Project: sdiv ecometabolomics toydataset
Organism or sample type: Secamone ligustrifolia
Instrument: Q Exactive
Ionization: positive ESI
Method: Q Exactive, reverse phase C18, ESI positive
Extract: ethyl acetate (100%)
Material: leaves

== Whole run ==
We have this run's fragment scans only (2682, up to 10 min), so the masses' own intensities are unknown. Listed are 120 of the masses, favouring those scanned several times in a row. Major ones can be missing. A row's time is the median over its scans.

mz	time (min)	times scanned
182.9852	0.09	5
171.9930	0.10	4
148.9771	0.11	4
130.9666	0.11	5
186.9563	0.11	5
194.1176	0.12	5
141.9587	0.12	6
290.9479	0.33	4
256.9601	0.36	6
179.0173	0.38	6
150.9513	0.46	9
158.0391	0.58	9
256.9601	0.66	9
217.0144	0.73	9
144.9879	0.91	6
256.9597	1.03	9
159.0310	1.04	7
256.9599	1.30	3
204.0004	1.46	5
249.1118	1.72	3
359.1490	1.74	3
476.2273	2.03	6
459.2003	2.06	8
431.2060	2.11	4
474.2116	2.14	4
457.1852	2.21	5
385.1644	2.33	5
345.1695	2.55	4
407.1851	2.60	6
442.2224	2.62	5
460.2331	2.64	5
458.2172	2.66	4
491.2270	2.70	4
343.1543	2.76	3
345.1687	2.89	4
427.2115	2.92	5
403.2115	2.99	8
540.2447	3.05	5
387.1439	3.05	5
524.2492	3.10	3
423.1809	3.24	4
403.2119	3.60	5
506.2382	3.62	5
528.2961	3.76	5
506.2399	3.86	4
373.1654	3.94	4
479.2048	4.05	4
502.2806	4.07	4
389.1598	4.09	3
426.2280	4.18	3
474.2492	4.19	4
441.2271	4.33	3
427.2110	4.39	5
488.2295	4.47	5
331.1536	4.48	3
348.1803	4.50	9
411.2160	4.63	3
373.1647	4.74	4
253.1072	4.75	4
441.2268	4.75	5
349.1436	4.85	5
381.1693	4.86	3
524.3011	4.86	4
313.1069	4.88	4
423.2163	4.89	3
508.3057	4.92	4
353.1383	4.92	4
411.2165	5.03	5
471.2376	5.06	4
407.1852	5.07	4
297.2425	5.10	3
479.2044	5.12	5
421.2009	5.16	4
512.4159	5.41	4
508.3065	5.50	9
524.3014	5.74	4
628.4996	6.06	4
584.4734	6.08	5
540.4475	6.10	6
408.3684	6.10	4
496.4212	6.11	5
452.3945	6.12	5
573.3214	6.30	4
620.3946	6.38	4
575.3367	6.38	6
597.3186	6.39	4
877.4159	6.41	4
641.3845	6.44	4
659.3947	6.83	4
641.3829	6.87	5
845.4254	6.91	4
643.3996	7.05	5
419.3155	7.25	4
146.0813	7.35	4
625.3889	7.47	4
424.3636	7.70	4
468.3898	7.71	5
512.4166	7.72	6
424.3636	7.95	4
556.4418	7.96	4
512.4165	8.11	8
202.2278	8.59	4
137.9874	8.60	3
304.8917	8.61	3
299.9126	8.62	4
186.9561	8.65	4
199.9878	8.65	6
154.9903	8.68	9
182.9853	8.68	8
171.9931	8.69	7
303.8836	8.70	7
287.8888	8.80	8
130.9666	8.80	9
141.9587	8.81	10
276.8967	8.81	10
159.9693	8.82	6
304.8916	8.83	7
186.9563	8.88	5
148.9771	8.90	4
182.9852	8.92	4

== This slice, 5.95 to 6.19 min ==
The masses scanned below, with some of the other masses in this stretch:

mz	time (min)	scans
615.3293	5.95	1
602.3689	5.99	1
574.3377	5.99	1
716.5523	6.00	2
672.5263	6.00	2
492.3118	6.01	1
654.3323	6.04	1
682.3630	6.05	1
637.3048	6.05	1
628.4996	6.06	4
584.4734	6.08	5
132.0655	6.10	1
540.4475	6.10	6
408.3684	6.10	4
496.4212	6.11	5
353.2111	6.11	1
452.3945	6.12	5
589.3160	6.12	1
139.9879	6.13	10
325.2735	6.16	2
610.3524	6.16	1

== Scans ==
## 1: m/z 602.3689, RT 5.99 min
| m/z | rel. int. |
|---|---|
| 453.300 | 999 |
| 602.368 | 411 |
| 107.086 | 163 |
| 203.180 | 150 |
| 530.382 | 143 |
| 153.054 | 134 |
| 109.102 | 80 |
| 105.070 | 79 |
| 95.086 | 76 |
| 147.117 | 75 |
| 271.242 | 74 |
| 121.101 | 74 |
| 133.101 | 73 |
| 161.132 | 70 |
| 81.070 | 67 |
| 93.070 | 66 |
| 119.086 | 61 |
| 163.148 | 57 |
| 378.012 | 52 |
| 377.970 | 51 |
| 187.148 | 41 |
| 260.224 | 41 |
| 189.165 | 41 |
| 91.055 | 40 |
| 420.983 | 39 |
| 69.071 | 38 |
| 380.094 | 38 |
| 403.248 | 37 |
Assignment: Ion formula probably C34H52NO8+.

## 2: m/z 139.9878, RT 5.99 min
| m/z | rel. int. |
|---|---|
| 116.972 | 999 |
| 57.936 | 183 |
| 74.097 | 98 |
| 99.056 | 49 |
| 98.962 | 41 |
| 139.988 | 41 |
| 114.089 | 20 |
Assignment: Likely inorganic or metal-containing ion. This scan alone may not settle the call. (p = 0.78)

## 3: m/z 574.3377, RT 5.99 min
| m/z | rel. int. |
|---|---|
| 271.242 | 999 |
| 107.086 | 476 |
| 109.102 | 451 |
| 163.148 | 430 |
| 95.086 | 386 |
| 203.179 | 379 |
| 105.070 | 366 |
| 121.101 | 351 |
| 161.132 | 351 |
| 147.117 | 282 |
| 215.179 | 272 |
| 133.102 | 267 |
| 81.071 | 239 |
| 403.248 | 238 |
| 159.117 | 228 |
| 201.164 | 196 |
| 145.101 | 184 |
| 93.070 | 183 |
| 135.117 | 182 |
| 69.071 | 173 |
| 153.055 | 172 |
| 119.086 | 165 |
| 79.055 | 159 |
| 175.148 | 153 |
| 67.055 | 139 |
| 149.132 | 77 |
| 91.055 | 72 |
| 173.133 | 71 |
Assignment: Ion formula probably C32H48NO8+. (p = 0.81).
Peak assignments: m/z 67.055 C5H7+; m/z 69.071 C5H9+; m/z 79.055 C6H7+; m/z 81.071 C6H9+; m/z 91.055 C7H7+; m/z 93.070 C7H9+; m/z 95.086 C7H11+; m/z 105.070 C8H9+; m/z 107.086 C8H11+; m/z 109.102 C8H13+; m/z 119.086 C9H11+; m/z 121.101 C9H13+; m/z 133.102 C10H13+; m/z 135.117 C10H15+; m/z 145.101 C11H13+; m/z 147.117 C11H15+; m/z 149.132 C11H17+; m/z 153.055 C8H9O3+; m/z 159.117 C12H15+; m/z 161.132 C12H17+; m/z 163.148 C12H19+; m/z 173.133 C13H17+; m/z 175.148 C13H19+; m/z 203.179 C15H23+; m/z 215.179 C16H23+

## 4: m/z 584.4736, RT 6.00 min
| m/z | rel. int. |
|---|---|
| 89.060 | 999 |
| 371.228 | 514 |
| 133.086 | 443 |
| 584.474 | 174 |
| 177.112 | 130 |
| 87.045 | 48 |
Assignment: [M+NH4]+ of C30H62O9; a weak lead is CCCCCCCCCCCCCCOCCOCCOCCOCCOCCOCCOCCOCCO or something close to it. (p = 0.60).
Peak assignments: m/z 87.045 C4H7O2+; m/z 89.060 C4H9O2+; m/z 133.086 C6H13O3+; m/z 177.112 C8H17O4+; m/z 371.228 C16H35O9+; m/z 584.474 precursor

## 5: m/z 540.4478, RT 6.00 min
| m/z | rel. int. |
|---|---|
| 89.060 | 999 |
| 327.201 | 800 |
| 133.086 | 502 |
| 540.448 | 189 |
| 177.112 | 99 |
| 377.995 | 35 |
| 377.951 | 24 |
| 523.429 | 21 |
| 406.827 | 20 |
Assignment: [M+NH4]+ of C28H58O8; a weak lead is CCCCCCCCCCCCCCOCCOCCOCCOCCOCCOCCOCCO or something close to it. (p = 0.61) Likely class: Organooxygen compounds.

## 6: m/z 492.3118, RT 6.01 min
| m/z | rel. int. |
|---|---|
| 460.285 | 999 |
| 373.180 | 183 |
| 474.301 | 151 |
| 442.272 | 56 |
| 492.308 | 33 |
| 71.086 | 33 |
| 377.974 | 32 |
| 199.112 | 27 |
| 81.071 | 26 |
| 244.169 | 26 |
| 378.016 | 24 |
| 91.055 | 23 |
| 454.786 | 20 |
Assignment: Ion formula probably C31H42NO4+. (p = 0.61).
Peak assignments: m/z 460.285 C30H38NO3+ (CH4O lost); m/z 474.301 C31H40NO3+ (H2O lost); m/z 492.308 precursor

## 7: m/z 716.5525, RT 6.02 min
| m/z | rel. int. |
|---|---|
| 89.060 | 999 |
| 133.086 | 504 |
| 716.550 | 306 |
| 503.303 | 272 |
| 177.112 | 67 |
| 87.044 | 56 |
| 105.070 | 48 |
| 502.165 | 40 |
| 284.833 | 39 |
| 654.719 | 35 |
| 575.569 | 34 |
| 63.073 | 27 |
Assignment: C36H78NO12+; most likely C36H74O12 as [M+NH4]+. No structure assigned. (p = 0.76).
Structure candidates for C36H74O12 [M+NH4]+, most likely first: CCCCCCCCCCCCCCOCCOCCOCCOCCOCCOCCOCCOCCOCCOCCOCCO: 0.46; not listed: 0.54
Peak assignments: m/z 87.044 C4H7O2+; m/z 89.060 C4H9O2+; m/z 105.070 C8H9+; m/z 133.086 C6H13O3+; m/z 177.112 C8H17O4+; m/z 716.550 precursor

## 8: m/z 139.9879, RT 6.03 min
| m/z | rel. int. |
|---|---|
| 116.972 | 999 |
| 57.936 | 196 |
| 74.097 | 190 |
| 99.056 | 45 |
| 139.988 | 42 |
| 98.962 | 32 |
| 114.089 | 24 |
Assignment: Likely inorganic or metal-containing ion. This scan alone may not settle the call. (p = 0.78)

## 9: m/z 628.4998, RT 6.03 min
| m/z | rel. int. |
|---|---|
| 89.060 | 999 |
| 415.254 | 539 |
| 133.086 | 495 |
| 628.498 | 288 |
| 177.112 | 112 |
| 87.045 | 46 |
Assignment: [M+NH4]+ of C32H66O10; a weak lead is CCCCCCCCCCCCCCOCCOCCOCCOCCOCCOCCOCCOCCOCCO or something close to it. (p = 0.65).
Peak assignments: m/z 87.045 C4H7O2+; m/z 89.060 C4H9O2+; m/z 133.086 C6H13O3+; m/z 177.112 C8H17O4+; m/z 415.254 C18H39O10+; m/z 628.498 precursor

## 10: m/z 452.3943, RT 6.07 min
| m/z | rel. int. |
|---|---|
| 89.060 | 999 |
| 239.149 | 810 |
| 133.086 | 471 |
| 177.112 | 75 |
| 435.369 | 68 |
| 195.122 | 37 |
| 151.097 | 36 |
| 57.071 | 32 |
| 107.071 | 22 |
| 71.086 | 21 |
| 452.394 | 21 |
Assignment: [M+NH4]+ of C24H50O6; probably CCCCCCCCCCCCCCOCCOCCOCCOCCOCCO or a near isomer. (p = 0.75).
Peak assignments: m/z 435.369 C24H51O6+ (NH3 lost); m/z 452.394 precursor

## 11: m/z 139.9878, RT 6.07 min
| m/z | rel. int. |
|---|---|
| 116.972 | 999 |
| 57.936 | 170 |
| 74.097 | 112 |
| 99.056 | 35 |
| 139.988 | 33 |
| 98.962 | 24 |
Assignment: Likely inorganic or metal-containing ion. This scan alone may not settle the call. (p = 0.78)

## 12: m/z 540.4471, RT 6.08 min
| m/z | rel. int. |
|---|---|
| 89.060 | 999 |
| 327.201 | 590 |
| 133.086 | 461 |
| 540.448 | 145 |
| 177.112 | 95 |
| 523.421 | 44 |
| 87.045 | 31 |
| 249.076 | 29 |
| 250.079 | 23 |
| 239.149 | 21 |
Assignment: [M+NH4]+ of C28H58O8; a weak lead is CCCCCCCCCCCCCCOCCOCCOCCOCCOCCOCCOCCO or something close to it. (p = 0.61).
Peak assignments: m/z 523.421 C28H59O8+ (NH3 lost); m/z 540.448 precursor

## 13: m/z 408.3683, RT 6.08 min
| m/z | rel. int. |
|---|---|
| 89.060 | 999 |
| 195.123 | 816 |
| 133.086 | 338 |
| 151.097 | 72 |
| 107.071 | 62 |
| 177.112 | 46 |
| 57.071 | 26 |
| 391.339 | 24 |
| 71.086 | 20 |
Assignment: [M+NH4]+ of C22H46O5; a weak lead is 2-[2-[2-(2-tetradecoxyethoxy)ethoxy]ethoxy]ethanol, CCCCCCCCCCCCCCOCCOCCOCCOCCO or something close to it. (p = 0.65).
Peak assignments: m/z 107.071 C4H11O3+; m/z 151.097 C6H15O4+; m/z 195.123 C8H19O5+

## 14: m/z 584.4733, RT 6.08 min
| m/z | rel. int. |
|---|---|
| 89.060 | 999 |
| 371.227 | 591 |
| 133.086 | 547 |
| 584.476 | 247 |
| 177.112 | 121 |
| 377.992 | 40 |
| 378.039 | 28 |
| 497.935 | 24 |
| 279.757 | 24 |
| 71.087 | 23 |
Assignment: [M+NH4]+ of C30H62O9; a weak lead is CCCCCCCCCCCCCCOCCOCCOCCOCCOCCOCCOCCOCCO or something close to it. (p = 0.60).
Peak assignments: m/z 89.060 C4H9O2+; m/z 133.086 C6H13O3+; m/z 177.112 C8H17O4+; m/z 584.476 precursor

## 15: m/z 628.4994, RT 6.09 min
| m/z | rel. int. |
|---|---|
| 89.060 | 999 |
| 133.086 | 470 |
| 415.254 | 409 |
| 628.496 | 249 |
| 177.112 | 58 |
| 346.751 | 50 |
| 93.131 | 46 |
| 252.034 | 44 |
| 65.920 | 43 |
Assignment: [M+NH4]+ of C32H66O10; a weak lead is CCCCCCCCCCCCCCOCCOCCOCCOCCOCCOCCOCCOCCOCCO or something close to it. (p = 0.65).
Peak assignments: m/z 89.060 C4H9O2+; m/z 133.086 C6H13O3+; m/z 177.112 C8H17O4+; m/z 415.254 C18H39O10+; m/z 628.496 precursor

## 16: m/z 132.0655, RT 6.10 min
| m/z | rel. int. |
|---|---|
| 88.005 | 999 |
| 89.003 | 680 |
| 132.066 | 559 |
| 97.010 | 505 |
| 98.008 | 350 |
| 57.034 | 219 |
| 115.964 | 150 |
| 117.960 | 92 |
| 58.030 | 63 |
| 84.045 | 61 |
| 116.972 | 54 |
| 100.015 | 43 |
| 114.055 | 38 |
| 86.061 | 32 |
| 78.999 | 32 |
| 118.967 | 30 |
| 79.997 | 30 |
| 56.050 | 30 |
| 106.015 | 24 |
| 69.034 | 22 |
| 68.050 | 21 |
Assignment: Ion formula probably C5H10NO3+. Much of the strong signal is not assigned to this ion.

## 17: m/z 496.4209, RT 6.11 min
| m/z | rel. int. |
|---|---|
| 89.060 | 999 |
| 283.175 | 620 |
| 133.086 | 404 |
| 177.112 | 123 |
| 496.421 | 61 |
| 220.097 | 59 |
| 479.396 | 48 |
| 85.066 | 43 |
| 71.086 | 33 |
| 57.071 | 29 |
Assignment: C26H58NO7+; most likely C26H54O7 as [M+NH4]+. No structure assigned. (p = 0.91).
Peak assignments: m/z 85.066 C5H9O+; m/z 479.396 C26H55O7+ (NH3 lost); m/z 496.421 precursor

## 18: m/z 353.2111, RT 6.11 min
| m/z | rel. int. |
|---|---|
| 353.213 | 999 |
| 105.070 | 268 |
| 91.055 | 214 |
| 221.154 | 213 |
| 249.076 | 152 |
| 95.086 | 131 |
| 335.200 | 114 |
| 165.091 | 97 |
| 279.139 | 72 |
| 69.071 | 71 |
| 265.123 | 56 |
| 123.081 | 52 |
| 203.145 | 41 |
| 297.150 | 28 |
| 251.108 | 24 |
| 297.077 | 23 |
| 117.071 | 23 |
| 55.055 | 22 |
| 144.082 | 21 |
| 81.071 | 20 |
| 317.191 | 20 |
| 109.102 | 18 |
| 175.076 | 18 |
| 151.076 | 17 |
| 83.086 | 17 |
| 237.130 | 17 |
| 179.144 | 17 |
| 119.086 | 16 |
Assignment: Ion formula probably C23H29O3+. (p = 0.87).
Peak assignments: m/z 55.055 C4H7+; m/z 69.071 C5H9+; m/z 81.071 C6H9+; m/z 83.086 C6H11+; m/z 91.055 C7H7+; m/z 95.086 C7H11+; m/z 105.070 C8H9+; m/z 109.102 C8H13+; m/z 117.071 C9H9+; m/z 119.086 C9H11+; m/z 123.081 C8H11O+; m/z 151.076 C9H11O2+; m/z 165.091 C10H13O2+; m/z 175.076 C11H11O2+; m/z 179.144 C12H19O+; m/z 203.145 C14H19O+; m/z 221.154 C14H21O2+; m/z 251.108 C17H15O2+; m/z 265.123 C18H17O2+ (C5H12O lost); m/z 279.139 C19H19O2+ (C4H10O lost); m/z 297.150 C19H21O3+ (C4H8 lost); m/z 317.191 C23H25O+ (2 H2O lost); m/z 353.213 precursor

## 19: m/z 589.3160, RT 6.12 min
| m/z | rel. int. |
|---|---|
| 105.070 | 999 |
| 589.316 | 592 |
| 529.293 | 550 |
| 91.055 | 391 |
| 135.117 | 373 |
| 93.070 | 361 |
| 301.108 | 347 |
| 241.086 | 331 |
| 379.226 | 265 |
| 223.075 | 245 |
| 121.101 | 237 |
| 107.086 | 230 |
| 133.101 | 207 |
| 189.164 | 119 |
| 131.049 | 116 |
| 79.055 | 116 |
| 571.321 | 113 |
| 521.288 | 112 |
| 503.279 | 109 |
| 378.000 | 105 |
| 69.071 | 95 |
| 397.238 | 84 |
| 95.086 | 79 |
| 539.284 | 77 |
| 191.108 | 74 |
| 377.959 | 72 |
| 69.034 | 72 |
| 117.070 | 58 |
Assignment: Small ions: 135.117 C10H15+, 133.101 C10H13+, 121.101 C9H13+, 117.070 C9H9+, 107.086 C8H11+, 105.070 C8H9+, 95.086 C7H11+, 93.070 C7H9+, 91.055 C7H7+, 79.055 C6H7+, 69.071 C5H9+, 69.034 C4H5O+. Commonly read as 91.055 (benzyl or tropylium), though other structures fit. No confident formula. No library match.

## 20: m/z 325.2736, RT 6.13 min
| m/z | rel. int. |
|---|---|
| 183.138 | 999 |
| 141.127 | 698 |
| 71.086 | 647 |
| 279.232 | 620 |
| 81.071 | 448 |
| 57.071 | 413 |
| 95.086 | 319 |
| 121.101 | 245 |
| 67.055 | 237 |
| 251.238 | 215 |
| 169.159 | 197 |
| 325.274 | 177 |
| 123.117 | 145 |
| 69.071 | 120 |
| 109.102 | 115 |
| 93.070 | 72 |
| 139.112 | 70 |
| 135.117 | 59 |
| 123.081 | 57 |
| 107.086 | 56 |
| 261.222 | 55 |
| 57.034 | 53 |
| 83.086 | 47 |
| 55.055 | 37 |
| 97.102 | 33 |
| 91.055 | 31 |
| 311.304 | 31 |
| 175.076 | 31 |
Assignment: C20H37O3+; most likely C20H36O3 as [M+H]+. No structure assigned. (p = 0.84).
Peak assignments: m/z 57.034 C3H5O+; m/z 57.071 C4H9+; m/z 67.055 C5H7+; m/z 69.071 C5H9+; m/z 71.086 C5H11+; m/z 81.071 C6H9+; m/z 83.086 C6H11+; m/z 93.070 C7H9+; m/z 95.086 C7H11+; m/z 107.086 C8H11+; m/z 109.102 C8H13+; m/z 121.101 C9H13+; m/z 123.081 C8H11O+; m/z 123.117 C9H15+; m/z 135.117 C10H15+; m/z 139.112 C9H15O+; m/z 141.127 C9H17O+; m/z 169.159 C11H21O+; m/z 183.138 C11H19O2+; m/z 251.238 C17H31O+ (C3H6O2 lost); m/z 261.222 C18H29O+; m/z 325.274 precursor

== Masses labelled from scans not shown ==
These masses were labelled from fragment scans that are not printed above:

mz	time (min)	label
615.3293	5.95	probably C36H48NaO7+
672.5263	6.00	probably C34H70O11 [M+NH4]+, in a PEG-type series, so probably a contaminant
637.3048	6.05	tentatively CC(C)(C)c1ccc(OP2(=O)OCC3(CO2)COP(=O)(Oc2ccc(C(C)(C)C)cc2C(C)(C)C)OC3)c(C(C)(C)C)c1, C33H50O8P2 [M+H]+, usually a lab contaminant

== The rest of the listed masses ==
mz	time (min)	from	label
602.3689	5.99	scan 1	tentatively C34H52NO8+
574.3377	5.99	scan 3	tentatively C32H48NO8+
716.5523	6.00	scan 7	probably C36H74O12 [M+NH4]+, in a PEG-type series, so probably a contaminant
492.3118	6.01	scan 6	tentatively C31H42NO4+
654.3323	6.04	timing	probably [M+NH4]+ of the molecule that gives 637.3048 (C33H50O8P2), usually a lab contaminant
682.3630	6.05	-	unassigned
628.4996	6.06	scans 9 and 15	tentatively CCCCCCCCCCCCCCOCCOCCOCCOCCOCCOCCOCCOCCOCCO or an isomer, C32H66O10 [M+NH4]+, usually a lab contaminant
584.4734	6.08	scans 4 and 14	tentatively CCCCCCCCCCCCCCOCCOCCOCCOCCOCCOCCOCCOCCO or an isomer, C30H62O9 [M+NH4]+, usually a lab contaminant
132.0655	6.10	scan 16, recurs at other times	tentatively C5H10NO3+ (the spectrum may be mixed) (perhaps background, or a peak's tail)
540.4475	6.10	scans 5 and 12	tentatively CCCCCCCCCCCCCCOCCOCCOCCOCCOCCOCCOCCO or an isomer, C28H58O8 [M+NH4]+, usually a lab contaminant
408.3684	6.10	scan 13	tentatively 2-[2-[2-(2-tetradecoxyethoxy)ethoxy]ethoxy]ethanol or an isomer, C22H46O5 [M+NH4]+, usually a lab contaminant
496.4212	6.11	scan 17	probably C26H54O7 [M+NH4]+, in a PEG-type series, so probably a contaminant
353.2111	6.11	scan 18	tentatively C23H29O3+
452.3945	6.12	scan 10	likely CCCCCCCCCCCCCCOCCOCCOCCOCCOCCO or an isomer, C24H50O6 [M+NH4]+, usually a lab contaminant
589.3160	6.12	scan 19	unassigned
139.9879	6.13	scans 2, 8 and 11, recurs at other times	probably an inorganic or metal-containing ion (perhaps background, or a peak's tail)
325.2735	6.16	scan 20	probably C20H36O3 [M+H]+
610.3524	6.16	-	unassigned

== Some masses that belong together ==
- At 6.05 min, 2 masses probably come from one molecule, tentatively CC(C)(C)c1ccc(OP2(=O)OCC3(CO2)COP(=O)(Oc2ccc(C(C)(C)C)cc2C(C)(C)C)OC3)c(C(C)(C)C)c1 (C33H50O8P2), usually a lab contaminant: 637.3048 [M+H]+ and 654.3323 [M+NH4]+.